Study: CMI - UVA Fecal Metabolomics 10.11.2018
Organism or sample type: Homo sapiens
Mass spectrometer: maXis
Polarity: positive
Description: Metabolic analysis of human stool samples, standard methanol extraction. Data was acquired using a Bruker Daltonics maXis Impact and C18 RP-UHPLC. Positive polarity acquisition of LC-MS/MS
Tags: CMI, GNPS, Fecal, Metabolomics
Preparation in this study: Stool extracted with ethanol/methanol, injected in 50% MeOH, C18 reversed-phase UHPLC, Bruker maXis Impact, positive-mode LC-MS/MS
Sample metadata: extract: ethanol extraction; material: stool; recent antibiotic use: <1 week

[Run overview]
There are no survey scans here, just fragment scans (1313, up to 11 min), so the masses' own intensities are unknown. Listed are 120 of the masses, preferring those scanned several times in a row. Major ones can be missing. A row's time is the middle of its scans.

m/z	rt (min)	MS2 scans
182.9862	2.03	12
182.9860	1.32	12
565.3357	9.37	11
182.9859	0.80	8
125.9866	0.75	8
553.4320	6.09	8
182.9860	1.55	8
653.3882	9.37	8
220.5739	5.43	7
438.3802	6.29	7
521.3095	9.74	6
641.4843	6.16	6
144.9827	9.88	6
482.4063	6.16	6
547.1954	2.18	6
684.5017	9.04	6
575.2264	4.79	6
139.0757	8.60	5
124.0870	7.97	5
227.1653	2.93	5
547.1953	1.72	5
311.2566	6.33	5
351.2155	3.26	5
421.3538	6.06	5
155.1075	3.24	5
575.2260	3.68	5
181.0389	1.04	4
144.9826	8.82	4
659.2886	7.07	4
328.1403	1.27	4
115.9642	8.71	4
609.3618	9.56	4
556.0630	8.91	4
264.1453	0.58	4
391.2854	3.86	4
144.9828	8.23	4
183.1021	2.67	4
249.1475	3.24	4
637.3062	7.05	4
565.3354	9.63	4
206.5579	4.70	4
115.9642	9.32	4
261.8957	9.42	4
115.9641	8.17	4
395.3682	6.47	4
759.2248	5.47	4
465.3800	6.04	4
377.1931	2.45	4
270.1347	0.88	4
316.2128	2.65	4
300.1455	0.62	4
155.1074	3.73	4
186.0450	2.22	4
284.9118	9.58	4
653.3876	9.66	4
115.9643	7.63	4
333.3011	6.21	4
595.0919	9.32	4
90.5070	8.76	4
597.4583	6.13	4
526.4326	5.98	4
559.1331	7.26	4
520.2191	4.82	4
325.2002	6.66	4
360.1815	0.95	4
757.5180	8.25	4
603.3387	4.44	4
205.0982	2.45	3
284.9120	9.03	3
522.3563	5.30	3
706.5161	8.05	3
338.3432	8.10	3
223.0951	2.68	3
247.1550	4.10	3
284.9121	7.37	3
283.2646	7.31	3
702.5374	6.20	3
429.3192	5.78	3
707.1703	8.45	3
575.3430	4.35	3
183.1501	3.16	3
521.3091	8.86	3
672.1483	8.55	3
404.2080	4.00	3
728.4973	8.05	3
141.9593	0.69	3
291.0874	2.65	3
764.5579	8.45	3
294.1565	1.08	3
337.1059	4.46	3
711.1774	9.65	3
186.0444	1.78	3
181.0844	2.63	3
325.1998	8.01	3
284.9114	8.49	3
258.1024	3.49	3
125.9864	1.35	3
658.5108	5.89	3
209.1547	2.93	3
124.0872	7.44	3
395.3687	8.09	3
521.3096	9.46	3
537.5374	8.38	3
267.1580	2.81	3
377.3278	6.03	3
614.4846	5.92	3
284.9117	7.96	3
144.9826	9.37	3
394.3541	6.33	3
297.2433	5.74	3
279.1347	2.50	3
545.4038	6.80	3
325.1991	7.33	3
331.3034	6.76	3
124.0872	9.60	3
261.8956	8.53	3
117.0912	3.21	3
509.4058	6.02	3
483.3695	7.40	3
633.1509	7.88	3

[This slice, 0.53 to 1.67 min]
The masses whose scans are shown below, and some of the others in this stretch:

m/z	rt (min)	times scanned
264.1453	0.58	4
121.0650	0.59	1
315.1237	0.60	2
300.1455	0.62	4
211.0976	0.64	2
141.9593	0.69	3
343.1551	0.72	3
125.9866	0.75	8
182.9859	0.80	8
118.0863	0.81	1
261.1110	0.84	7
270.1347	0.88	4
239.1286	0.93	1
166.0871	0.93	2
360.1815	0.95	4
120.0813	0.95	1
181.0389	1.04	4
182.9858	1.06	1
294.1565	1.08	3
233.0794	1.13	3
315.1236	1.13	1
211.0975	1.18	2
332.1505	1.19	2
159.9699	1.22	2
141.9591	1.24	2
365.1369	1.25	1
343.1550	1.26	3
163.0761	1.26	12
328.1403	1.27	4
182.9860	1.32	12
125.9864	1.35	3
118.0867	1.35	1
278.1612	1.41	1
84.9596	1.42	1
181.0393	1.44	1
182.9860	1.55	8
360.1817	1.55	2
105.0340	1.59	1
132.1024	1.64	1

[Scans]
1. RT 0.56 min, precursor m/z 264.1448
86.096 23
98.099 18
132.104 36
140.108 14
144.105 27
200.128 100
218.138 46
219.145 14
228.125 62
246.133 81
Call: Ion formula C11H22NO6+; adduct and structure open.

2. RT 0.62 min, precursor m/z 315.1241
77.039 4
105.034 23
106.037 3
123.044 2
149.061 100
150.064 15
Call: Likely Diethylene glycol dibenzoate, O=C(OCCOCCOC(=O)c1ccccc1)c1ccccc1 (C18H18O5, [M+H]+). A better scan would help confirm this. Estimated probability 0.87.
Assigned peaks: 149.061: C9H9O2+ (*CCOC(=O)c1ccccc1); 105.034: C7H5O+ benzoyl
Structure candidates for C18H18O5 [M+H]+, most likely first: Diethylene glycol dibenzoate, O=C(OCCOCCOC(=O)c1ccccc1)c1ccccc1, p=0.87; not listed, p=0.13

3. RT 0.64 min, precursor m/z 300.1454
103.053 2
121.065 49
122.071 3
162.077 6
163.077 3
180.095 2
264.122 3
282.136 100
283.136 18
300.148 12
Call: Ion formula probably C14H22NO6+. A better scan would help confirm this.

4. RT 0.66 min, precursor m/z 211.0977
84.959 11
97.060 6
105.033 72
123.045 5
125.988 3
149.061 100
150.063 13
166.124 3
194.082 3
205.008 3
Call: Likely 2-(2-Hydroxyethoxy)ethyl benzoate, O=C(OCCOCCO)c1ccccc1 (C11H14O4, [M+H]+). A better scan would help confirm this. Estimated probability 0.77.
Assigned peaks: 149.061: C9H9O2+ (*CCOC(=O)c1ccccc1); 123.045: C7H7O2+ (*OC(=O)c1ccccc1); 105.033: C7H5O+ benzoyl
Structure candidates for C11H14O4 [M+H]+, most likely first: 2-(2-Hydroxyethoxy)ethyl benzoate, O=C(OCCOCCO)c1ccccc1, p=0.77; not listed, p=0.23

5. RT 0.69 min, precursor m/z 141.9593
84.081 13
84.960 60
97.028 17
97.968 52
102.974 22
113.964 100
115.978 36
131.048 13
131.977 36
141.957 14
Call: Reads as inorganic or metal-containing ion. Estimated probability 0.80.

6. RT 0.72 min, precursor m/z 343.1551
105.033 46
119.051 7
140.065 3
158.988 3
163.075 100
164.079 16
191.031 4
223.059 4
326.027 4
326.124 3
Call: [M+H]+ of C20H22O5; a weak lead is Di(propylene glycol) dibenzoate, CC(COCC(C)OC(=O)c1ccccc1)OC(=O)c1ccccc1 or something close to it. A better scan would help confirm this. Estimated probability 0.54.
Assigned peaks: 163.075: C10H11O2+
Structure candidates for C20H22O5 [M+H]+, most likely first: Di(propylene glycol) dibenzoate, CC(COCC(C)OC(=O)c1ccccc1)OC(=O)c1ccccc1, p=0.38; 2-(2-benzoyloxypropoxy)propyl benzoate, CC(COC(=O)c1ccccc1)OCC(C)OC(=O)c1ccccc1, p=0.23; 3-(3-benzoyloxypropoxy)propyl benzoate, O=C(OCCCOCCCOC(=O)c1ccccc1)c1ccccc1, p=0.10; not listed, p=0.29

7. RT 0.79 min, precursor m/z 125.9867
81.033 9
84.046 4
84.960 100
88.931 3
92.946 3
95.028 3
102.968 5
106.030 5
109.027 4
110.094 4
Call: Probably not a sample metabolite as such: calcium adduct ion, CaC3H4NO2+. Estimated probability 0.65.

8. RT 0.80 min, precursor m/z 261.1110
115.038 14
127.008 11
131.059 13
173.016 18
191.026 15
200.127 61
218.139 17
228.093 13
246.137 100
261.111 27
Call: Ion formula probably C13H18NaO4+. This ion alone may not settle the call. Much of the strong signal is not assigned to this ion.

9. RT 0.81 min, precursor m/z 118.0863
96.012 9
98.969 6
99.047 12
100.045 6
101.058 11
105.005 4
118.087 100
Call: Ion formula probably C5H12NO2+.

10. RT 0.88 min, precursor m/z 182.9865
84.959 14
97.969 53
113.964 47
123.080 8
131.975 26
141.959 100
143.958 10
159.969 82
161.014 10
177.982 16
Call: Reads as inorganic or metal-containing ion. Estimated probability 0.80.

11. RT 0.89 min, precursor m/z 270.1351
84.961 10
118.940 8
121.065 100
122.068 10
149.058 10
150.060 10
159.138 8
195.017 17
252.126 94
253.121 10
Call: Ion formula C13H20NO5+; adduct and structure open. A better scan would help confirm this.

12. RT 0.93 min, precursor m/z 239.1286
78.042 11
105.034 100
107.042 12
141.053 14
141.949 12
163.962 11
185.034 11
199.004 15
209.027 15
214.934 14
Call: Ion formula probably C13H19O4+. Much of the strong signal is not assigned to this ion.

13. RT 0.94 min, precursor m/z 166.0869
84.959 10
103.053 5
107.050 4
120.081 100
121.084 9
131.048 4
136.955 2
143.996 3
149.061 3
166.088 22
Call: Ion formula C9H12NO2+; adduct and structure open. A better scan would help confirm this. Estimated probability 0.98.
Assigned peaks: 166.088: precursor; 120.081: C8H10N+

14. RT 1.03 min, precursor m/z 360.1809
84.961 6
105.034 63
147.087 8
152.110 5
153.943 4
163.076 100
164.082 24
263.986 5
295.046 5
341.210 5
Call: Ion formula C20H26NO5+; adduct and structure open. A better scan would help confirm this. Estimated probability 0.96.
Assigned peaks: 163.076: C10H11O2+; 105.034: C7H5O+

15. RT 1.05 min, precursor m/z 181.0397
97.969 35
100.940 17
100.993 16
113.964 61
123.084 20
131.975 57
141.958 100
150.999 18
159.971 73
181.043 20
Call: Reads as inorganic or metal-containing ion. A better scan would help confirm this. Estimated probability 0.78.

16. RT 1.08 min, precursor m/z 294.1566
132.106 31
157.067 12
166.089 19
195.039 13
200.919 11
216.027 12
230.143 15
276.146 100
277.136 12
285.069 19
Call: Ion formula C12H24NO7+; adduct and structure open. A better scan would help confirm this. Much of the strong signal is not assigned to this ion.

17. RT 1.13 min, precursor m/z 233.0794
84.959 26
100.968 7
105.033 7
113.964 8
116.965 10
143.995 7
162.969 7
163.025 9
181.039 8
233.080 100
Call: Ion formula probably C11H14NaO4+. This ion alone may not settle the call.

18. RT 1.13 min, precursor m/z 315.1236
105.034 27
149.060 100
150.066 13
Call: Likely Diethylene glycol dibenzoate, O=C(OCCOCCOC(=O)c1ccccc1)c1ccccc1 (C18H18O5, [M+H]+). Estimated probability 0.84.
Assigned peaks: 149.060: C9H9O2+ (*CCOC(=O)c1ccccc1); 105.034: C7H5O+ benzoyl
Structure candidates for C18H18O5 [M+H]+, most likely first: Diethylene glycol dibenzoate, O=C(OCCOCCOC(=O)c1ccccc1)c1ccccc1, p=0.84; not listed, p=0.16

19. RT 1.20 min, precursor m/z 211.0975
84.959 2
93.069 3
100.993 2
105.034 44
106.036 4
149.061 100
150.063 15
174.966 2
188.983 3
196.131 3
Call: Ion formula C11H15O4+; adduct and structure open. A better scan would help confirm this. Much of the strong signal is not assigned to this ion.

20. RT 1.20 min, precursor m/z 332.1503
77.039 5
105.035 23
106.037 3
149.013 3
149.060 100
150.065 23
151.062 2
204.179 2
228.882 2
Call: [M+NH4]+ of C18H18O5: Diethylene glycol dibenzoate, O=C(OCCOCCOC(=O)c1ccccc1)c1ccccc1. Estimated probability 0.91. Class: Benzene and substituted derivatives. A better scan would help confirm this.
Assigned peaks: 149.060: C9H9O2+ (*CCOC(=O)c1ccccc1); 105.035: C7H5O+ benzoyl; 77.039: C6H5+ phenyl
Structure candidates for C18H18O5 [M+NH4]+, most likely first: Diethylene glycol dibenzoate, O=C(OCCOCCOC(=O)c1ccccc1)c1ccccc1, p=0.91; not listed, p=0.09

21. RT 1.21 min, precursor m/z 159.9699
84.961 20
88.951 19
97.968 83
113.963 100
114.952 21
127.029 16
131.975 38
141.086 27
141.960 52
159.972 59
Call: Reads as inorganic or metal-containing ion. Estimated probability 0.65.

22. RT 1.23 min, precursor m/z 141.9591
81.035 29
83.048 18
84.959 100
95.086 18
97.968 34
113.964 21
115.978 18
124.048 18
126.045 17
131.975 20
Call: Reads as inorganic or metal-containing ion. A better scan would help confirm this. Estimated probability 0.78.

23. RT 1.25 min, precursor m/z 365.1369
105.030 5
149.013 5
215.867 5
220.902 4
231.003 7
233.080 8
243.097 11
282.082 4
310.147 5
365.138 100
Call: Ion formula probably C20H22NaO5+. This ion alone may not settle the call.

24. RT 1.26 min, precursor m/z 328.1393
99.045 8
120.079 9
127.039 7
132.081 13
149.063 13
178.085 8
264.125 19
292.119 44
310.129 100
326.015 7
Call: C15H22NO7+; most likely C15H21NO7 as [M+H]+. No structure assigned. Estimated probability 0.84.
Assigned peaks: 310.129: C15H20NO6+; 292.119: C15H18NO5+; 264.125: C14H18NO4+; 132.081: C9H10N+; 127.039: C6H7O3+; 99.045: C5H7O2+

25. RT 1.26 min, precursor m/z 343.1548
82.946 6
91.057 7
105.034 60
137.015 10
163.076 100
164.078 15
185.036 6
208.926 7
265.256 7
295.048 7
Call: [M+H]+ of C20H22O5; a weak lead is Di(propylene glycol) dibenzoate, CC(COCC(C)OC(=O)c1ccccc1)OC(=O)c1ccccc1 or something close to it. A better scan would help confirm this. Estimated probability 0.69.
Assigned peaks: 163.076: C10H11O2+; 105.034: C7H5O+
Structure candidates for C20H22O5 [M+H]+, most likely first: Di(propylene glycol) dibenzoate, CC(COCC(C)OC(=O)c1ccccc1)OC(=O)c1ccccc1, p=0.33; 2-(2-benzoyloxypropoxy)propyl benzoate, CC(COC(=O)c1ccccc1)OCC(C)OC(=O)c1ccccc1, p=0.20; 3-(3-benzoyloxypropoxy)propyl benzoate, O=C(OCCCOCCCOC(=O)c1ccccc1)c1ccccc1, p=0.09; not listed, p=0.38

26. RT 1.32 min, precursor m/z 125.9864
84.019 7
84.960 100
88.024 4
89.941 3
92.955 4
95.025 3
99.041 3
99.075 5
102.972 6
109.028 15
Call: Probably not a sample metabolite as such: calcium adduct ion, CaC3H4NO2+. Estimated probability 0.65.

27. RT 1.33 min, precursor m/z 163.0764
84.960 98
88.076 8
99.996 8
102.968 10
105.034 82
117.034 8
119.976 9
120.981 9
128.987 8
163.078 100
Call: Small ions: 88.076 C4H10NO+. No formula scored well. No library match.

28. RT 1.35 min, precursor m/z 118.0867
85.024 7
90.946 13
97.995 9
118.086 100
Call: Ion formula C5H12NO2+; adduct and structure open.

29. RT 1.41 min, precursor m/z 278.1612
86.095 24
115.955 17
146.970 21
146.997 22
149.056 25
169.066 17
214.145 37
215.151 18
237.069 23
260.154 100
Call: Ion formula probably C12H24NO6+. A better scan would help confirm this. Much of the strong signal is not assigned to this ion.

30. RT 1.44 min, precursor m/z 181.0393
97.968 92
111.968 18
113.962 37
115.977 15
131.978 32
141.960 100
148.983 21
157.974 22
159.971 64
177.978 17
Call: Reads as inorganic or metal-containing ion. Estimated probability 0.80.

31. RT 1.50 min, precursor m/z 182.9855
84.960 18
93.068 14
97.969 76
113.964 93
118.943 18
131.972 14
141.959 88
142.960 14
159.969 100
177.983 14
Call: Reads as inorganic or metal-containing ion. Estimated probability 0.80.

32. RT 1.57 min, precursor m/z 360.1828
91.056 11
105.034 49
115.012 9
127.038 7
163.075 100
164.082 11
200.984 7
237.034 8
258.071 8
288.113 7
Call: Ion formula C20H26NO5+; adduct and structure open. A better scan would help confirm this. Estimated probability 0.92.
Assigned peaks: 163.075: C10H11O2+; 105.034: C7H5O+

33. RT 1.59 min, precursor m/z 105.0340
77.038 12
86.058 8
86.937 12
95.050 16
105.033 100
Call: Ion formula C7H5O+; adduct and structure open. A better scan would help confirm this.

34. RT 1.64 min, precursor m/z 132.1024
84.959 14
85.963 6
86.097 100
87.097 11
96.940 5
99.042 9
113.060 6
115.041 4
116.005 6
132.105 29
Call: C6H14NO2+; most likely C6H13NO2 as [M+H]+. No structure assigned. Estimated probability 0.92. Class: Carboxylic acids and derivatives. A better scan would help confirm this.
Assigned peaks: 86.097: C5H12N+
Structure candidates for C6H13NO2 [M+H]+, most likely first: Isoleucine, CCC(C)C(N)C(=O)O, p=0.19; Leucine, CC(C)CC(N)C(=O)O, p=0.04; not listed, p=0.77

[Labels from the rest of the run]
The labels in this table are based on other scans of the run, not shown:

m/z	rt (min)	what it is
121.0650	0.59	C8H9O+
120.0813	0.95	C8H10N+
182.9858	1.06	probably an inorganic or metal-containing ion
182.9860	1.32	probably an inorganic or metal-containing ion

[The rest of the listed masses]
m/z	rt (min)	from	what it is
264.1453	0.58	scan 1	probably C11H22NO6+
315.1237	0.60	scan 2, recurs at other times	likely Diethylene glycol dibenzoate, C18H18O5 [M+H]+, usually a lab contaminant (perhaps background, or a peak's tail)
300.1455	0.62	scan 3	tentatively C14H22NO6+
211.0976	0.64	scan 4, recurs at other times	likely 2-(2-Hydroxyethoxy)ethyl benzoate, C11H14O4 [M+H]+, usually a lab contaminant (perhaps background, or a peak's tail)
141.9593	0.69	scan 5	probably an inorganic or metal-containing ion
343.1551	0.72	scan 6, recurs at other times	tentatively Di(propylene glycol) dibenzoate or an isomer, C20H22O5 [M+H]+, usually a lab contaminant (perhaps background, or a peak's tail)
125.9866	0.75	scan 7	probably a calcium adduct ion
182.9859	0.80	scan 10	probably an inorganic or metal-containing ion
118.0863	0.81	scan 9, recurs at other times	tentatively C5H12NO2+ (perhaps background, or a peak's tail)
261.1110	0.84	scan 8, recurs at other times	tentatively C13H18NaO4+ (the spectrum may be mixed) (perhaps background, or a peak's tail)
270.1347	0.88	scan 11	probably C13H20NO5+
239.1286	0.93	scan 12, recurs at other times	tentatively C13H19O4+ (the spectrum may be mixed) (perhaps background, or a peak's tail)
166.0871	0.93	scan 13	probably C9H12NO2+
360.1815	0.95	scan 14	probably C20H26NO5+
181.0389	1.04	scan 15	probably an inorganic or metal-containing ion
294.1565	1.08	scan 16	probably C12H24NO7+ (the spectrum may be mixed)
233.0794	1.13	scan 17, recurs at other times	tentatively C11H14NaO4+ (perhaps background, or a peak's tail)
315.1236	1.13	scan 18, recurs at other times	likely Diethylene glycol dibenzoate, C18H18O5 [M+H]+, usually a lab contaminant (perhaps background, or a peak's tail)
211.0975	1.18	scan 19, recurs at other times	probably C11H15O4+ (the spectrum may be mixed) (perhaps background, or a peak's tail)
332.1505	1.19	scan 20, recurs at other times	likely Diethylene glycol dibenzoate, C18H18O5 [M+NH4]+, usually a lab contaminant (perhaps background, or a peak's tail)
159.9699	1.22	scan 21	probably an inorganic or metal-containing ion
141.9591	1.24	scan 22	probably an inorganic or metal-containing ion
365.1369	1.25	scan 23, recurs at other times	tentatively C20H22NaO5+ (perhaps background, or a peak's tail)
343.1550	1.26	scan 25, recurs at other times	tentatively Di(propylene glycol) dibenzoate or an isomer, C20H22O5 [M+H]+, usually a lab contaminant (perhaps background, or a peak's tail)
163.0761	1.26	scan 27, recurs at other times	unknown (perhaps background, or a peak's tail)
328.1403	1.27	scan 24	probably C15H21NO7 [M+H]+
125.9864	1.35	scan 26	probably a calcium adduct ion
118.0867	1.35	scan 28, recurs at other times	probably C5H12NO2+ (perhaps background, or a peak's tail)
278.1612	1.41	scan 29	tentatively C12H24NO6+ (the spectrum may be mixed)
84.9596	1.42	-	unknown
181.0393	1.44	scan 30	probably an inorganic or metal-containing ion
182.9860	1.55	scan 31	probably an inorganic or metal-containing ion
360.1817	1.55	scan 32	probably C20H26NO5+
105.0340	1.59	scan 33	probably C7H5O+
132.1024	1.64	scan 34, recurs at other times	probably C6H13NO2 [M+H]+ (perhaps background, or a peak's tail)